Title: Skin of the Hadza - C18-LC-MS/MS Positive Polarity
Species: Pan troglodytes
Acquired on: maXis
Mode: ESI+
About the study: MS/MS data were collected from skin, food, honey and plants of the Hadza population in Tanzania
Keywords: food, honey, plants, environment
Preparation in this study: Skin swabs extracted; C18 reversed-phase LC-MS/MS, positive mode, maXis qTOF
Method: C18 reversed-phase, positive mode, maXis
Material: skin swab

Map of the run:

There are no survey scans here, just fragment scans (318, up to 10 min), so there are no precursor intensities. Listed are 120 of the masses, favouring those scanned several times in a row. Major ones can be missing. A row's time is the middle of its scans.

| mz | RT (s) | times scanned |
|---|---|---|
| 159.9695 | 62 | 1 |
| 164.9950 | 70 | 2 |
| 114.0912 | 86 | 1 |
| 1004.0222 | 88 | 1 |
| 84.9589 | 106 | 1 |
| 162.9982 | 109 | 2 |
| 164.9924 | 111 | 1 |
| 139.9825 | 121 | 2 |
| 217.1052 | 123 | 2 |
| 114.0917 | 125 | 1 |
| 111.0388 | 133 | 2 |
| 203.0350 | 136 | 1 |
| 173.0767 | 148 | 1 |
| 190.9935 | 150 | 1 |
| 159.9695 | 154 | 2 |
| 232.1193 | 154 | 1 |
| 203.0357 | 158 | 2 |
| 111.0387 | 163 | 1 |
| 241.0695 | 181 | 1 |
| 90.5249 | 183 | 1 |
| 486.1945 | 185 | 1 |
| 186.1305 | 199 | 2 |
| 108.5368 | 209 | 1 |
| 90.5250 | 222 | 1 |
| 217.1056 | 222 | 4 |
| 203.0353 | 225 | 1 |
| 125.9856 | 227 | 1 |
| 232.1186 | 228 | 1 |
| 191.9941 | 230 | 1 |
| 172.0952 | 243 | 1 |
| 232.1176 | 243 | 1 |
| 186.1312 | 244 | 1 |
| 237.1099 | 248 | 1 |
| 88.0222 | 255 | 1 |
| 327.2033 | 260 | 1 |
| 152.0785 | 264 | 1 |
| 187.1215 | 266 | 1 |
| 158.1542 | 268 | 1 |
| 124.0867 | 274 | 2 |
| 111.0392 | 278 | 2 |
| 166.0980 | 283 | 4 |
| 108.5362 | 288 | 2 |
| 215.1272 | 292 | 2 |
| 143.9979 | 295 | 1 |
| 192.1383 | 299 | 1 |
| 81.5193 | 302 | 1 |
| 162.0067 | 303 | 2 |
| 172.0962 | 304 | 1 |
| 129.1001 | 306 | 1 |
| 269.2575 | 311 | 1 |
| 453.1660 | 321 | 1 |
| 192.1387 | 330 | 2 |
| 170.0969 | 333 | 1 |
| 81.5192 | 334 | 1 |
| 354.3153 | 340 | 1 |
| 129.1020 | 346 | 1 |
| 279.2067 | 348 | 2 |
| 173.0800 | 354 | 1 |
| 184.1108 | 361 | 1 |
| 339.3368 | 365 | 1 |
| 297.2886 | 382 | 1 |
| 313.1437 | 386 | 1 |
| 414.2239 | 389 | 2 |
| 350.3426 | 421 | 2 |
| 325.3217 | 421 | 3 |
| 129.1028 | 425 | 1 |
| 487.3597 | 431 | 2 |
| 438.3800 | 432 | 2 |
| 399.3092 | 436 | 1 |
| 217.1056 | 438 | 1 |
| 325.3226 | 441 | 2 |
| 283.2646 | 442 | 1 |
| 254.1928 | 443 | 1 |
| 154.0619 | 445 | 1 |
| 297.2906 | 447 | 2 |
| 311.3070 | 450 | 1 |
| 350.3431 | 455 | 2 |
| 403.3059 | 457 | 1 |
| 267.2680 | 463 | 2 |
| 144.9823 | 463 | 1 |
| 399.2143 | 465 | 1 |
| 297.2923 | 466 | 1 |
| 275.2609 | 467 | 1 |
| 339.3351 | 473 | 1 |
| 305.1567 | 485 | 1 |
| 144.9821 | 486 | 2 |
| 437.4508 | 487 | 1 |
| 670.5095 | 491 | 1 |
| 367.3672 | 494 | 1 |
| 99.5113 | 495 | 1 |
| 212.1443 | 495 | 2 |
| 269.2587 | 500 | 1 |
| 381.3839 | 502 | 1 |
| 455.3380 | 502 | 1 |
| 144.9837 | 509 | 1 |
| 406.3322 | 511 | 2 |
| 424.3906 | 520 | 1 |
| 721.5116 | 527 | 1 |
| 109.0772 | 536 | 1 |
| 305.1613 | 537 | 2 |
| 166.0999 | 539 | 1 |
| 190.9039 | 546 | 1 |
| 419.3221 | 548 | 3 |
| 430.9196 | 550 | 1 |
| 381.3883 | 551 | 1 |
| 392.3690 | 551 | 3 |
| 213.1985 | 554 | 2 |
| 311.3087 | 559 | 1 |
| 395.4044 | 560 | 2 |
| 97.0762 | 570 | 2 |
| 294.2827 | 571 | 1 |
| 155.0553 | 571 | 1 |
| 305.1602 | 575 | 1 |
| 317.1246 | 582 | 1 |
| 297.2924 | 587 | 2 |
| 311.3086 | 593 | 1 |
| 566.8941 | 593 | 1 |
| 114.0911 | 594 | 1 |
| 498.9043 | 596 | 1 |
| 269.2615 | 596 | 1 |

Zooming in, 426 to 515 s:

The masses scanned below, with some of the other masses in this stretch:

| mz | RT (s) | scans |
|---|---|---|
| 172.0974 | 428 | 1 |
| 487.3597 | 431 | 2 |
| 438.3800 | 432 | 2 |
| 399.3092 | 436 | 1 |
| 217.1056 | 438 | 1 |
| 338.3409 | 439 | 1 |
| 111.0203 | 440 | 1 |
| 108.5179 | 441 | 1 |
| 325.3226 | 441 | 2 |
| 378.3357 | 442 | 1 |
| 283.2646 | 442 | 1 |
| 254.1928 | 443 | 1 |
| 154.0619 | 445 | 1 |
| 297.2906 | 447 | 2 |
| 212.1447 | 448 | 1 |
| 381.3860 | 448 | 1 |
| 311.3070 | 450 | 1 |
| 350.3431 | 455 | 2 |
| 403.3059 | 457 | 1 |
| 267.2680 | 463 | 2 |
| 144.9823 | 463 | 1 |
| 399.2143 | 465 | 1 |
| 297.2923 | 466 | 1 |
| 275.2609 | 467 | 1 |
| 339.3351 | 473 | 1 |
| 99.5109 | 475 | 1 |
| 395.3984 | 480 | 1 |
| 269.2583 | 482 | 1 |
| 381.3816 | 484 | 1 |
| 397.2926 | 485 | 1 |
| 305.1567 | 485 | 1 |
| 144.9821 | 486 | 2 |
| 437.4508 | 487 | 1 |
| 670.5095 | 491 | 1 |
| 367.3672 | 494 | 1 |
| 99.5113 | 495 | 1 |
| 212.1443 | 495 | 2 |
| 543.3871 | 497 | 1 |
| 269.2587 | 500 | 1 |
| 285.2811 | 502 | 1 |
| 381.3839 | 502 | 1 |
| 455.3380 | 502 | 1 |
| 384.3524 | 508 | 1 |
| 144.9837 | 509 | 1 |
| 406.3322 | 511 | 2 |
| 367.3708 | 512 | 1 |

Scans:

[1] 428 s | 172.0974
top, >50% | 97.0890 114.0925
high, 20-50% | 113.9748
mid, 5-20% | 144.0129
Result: Ion C8H14NO3+, likely [M+H]+ of C8H13NO3; structure open. Estimated probability 0.91.

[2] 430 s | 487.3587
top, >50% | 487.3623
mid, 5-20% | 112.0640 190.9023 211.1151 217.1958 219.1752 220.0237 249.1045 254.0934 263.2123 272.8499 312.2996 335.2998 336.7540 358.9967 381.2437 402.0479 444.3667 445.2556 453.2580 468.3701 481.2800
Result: Best ion formula, uncertain: C25H52NaO7+. Another ion of the same compound would help confirm this.

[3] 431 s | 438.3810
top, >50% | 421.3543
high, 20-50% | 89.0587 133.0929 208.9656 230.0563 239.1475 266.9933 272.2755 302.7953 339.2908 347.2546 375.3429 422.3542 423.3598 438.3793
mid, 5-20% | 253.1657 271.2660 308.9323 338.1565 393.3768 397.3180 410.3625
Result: Neutral losses: NH3 to 421.3543. Composition C23H52NO6+; not identified further. This scan alone may not settle the call.

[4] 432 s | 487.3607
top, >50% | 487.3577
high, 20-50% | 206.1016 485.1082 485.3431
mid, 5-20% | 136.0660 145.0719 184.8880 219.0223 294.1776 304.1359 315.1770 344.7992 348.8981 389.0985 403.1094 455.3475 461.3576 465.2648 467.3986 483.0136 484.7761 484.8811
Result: Best ion formula, uncertain: C25H52NaO7+. Another ion of the same compound would help confirm this.

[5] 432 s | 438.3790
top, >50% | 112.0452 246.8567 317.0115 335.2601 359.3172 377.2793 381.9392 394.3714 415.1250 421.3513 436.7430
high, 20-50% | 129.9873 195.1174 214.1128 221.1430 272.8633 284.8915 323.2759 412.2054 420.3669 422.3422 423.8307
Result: Neutral losses: NH3 to 421.3513, H2O to 420.3669. Composition C23H52NO6+; not identified further. This scan alone may not settle the call. Much of the strong signal is not assigned to this ion.

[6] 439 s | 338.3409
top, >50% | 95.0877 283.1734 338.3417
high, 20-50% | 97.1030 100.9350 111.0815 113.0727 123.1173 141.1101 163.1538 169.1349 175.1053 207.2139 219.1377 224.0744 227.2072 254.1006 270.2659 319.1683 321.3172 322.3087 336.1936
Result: Best ion formula, uncertain: C22H44NO+. This scan alone may not settle the call. Much of the strong signal is not assigned to this ion.

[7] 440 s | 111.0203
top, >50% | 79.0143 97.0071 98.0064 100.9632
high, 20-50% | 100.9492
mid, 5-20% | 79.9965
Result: Best ion formula, uncertain: C2H8O3P+. This scan alone may not settle the call. Much of the strong signal is not assigned to this ion.

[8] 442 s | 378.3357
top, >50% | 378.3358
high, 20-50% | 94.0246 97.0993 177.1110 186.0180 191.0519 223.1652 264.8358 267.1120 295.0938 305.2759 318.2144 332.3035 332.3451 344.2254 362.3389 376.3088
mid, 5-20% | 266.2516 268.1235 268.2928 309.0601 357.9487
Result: Composition C22H45NNaO2+; not identified further. Another ion of the same compound would help confirm this. Much of the strong signal is not assigned to this ion.

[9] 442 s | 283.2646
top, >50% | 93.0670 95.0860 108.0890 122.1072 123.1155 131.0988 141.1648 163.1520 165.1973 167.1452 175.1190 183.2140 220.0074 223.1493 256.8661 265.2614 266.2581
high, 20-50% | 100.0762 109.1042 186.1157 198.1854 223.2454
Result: Best ion formula, uncertain: C18H35O2+. Much of the strong signal is not assigned to this ion.

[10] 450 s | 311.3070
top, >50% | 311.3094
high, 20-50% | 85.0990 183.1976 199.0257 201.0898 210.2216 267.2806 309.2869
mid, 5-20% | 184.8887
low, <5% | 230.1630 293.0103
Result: Best ion formula, uncertain: C19H39N2O+.

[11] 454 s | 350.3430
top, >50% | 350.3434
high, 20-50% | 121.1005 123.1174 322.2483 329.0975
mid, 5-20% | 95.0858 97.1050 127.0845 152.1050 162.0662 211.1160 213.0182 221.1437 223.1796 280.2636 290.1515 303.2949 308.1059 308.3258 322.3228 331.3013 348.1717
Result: Fragments with one fitting formula: 123.1174 C9H15+, 95.0858 C7H11+.

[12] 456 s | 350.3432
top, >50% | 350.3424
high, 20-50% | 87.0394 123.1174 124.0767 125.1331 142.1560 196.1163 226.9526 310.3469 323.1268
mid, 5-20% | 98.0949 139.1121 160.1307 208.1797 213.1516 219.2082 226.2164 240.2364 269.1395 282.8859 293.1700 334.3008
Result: Fragments with one fitting formula: 125.1331 C9H17+, 123.1174 C9H15+.

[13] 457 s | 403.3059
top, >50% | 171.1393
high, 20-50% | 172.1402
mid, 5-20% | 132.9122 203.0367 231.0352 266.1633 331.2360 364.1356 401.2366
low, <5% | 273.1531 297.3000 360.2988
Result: Best ion formula, uncertain: C22H43O6+. Estimated probability 0.73.
Possible structures for C22H42O6 [M+H]+ (probability):
Triethylene glycol bis(2-ethylhexanoate), CCCCC(CC)C(=O)OCCOCCOCCOC(=O)C(CC)CCCC, p=18%
none of these, p=82%

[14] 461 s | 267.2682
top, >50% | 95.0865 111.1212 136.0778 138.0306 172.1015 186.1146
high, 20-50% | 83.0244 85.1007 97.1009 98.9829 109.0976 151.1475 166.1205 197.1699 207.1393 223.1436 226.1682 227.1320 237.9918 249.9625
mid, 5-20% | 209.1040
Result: Ion C18H35O+, likely [M+H]+ of C18H34O; structure open. Much of the strong signal is not assigned to this ion.

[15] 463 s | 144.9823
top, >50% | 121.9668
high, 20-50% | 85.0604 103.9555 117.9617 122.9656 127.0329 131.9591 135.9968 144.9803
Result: Reads as inorganic or metal-containing ion. Estimated probability 0.80.

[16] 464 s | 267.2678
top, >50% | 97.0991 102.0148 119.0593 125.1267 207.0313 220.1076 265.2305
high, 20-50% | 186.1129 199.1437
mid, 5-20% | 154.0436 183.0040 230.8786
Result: Composition C18H35O+; not identified further. This scan alone may not settle the call. Much of the strong signal is not assigned to this ion.

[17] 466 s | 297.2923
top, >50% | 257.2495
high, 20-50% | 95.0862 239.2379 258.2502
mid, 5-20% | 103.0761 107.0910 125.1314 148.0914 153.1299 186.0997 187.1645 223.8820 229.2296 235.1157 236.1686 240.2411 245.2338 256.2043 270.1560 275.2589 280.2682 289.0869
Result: Neutral losses: C5H8 to 229.2296. Fragments with one fitting formula: 95.0862 C7H11+.

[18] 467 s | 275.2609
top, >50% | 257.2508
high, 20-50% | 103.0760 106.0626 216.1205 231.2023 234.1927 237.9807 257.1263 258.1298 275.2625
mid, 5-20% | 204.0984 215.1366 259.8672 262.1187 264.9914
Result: Neutral losses: H2O to 257.2508. Best ion formula, uncertain: C16H35O3+. Another ion of the same compound would help confirm this.

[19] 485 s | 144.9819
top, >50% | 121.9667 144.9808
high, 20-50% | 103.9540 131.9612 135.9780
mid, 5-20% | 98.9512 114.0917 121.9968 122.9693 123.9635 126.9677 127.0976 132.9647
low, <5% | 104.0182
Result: Reads as inorganic or metal-containing ion. Estimated probability 0.80.

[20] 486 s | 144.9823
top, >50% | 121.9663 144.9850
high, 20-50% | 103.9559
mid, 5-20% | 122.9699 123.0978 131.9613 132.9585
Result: Reads as inorganic or metal-containing ion. Estimated probability 0.80.

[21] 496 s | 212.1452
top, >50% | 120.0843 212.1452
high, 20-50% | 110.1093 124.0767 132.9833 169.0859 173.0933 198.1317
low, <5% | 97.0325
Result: Best ion formula, uncertain: C15H18N+. This scan alone may not settle the call.

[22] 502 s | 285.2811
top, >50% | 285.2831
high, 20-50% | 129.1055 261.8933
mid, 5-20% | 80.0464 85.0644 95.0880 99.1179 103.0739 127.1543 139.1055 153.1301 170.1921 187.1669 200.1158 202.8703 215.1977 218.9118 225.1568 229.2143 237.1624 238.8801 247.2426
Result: Fragments with one fitting formula: 99.1179 C7H15+.

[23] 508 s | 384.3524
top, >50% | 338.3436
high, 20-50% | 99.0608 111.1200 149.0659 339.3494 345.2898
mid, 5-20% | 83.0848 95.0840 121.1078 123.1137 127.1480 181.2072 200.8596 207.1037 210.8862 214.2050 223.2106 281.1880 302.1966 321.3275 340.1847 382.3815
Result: Fragments with one fitting formula: 127.1480 C9H19+, 83.0848 C6H11+.

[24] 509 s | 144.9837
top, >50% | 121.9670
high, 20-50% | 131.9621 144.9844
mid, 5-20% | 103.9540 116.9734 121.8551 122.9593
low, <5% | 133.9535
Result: Reads as iron adduct ion (FeC3H7NO2+). This scan alone may not settle the call. Estimated probability 0.89.

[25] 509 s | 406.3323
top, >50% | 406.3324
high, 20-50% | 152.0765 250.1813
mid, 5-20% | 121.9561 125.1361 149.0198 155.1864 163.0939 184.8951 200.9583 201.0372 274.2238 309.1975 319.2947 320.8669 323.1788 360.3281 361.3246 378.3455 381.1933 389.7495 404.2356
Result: Neutral losses: CH2O2 to 360.3281. Best ion formula, uncertain: C25H44NO3+. This scan alone may not settle the call. Much of the strong signal is not assigned to this ion.

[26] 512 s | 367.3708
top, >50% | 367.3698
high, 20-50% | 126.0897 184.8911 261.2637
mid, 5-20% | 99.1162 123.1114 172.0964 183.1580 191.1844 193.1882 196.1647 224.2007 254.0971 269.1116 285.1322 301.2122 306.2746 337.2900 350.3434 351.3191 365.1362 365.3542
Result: Neutral losses: NH3 to 350.3434. Fragments with one fitting formula: 99.1162 C7H15+.

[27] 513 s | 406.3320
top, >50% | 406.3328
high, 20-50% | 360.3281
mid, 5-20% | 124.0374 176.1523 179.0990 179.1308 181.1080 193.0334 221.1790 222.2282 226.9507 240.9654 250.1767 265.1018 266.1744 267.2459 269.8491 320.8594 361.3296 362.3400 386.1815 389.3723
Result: Neutral losses: CO2 to 362.3400, CH2O2 to 360.3281. Best ion formula, uncertain: C25H44NO3+.

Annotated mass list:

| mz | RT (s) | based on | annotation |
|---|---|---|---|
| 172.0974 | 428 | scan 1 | probably C8H13NO3 [M+H]+ |
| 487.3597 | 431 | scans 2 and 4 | tentatively C25H52NaO7+ |
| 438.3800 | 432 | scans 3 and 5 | probably C23H52NO6+ |
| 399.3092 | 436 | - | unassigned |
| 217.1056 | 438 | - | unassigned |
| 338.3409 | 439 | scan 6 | tentatively C22H44NO+ (the spectrum may be mixed) |
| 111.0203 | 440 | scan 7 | tentatively C2H8O3P+ (the spectrum may be mixed) |
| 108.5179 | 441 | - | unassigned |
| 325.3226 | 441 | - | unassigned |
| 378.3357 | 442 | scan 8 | probably C22H45NNaO2+ (the spectrum may be mixed) |
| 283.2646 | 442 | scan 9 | tentatively C18H35O2+ (the spectrum may be mixed) |
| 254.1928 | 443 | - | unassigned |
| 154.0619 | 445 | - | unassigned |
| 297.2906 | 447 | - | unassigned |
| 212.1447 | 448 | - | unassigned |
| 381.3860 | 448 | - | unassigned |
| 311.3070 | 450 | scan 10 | tentatively C19H39N2O+ |
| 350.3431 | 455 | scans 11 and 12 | unassigned |
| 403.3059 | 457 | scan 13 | tentatively C22H43O6+ |
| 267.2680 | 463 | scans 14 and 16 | probably C18H34O [M+H]+ (the spectrum may be mixed) |
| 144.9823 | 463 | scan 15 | probably an inorganic or metal-containing ion |
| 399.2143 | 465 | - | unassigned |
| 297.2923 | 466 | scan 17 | unassigned |
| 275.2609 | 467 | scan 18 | tentatively C16H35O3+ |
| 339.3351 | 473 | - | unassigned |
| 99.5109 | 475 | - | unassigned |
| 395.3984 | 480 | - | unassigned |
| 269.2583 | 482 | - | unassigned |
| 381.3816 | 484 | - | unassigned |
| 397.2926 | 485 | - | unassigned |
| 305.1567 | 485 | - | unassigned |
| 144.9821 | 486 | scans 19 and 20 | probably an inorganic or metal-containing ion |
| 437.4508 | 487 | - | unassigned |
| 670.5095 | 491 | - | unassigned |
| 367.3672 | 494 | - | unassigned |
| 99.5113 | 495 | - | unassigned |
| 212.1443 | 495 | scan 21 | tentatively C15H18N+ |
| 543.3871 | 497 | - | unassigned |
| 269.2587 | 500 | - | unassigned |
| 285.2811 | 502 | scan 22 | unassigned |
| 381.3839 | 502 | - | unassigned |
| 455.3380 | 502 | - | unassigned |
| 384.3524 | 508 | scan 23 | unassigned |
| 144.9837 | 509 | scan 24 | probably an iron adduct ion |
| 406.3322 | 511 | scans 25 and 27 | tentatively C25H44NO3+ (the spectrum may be mixed) |
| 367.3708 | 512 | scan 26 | unassigned |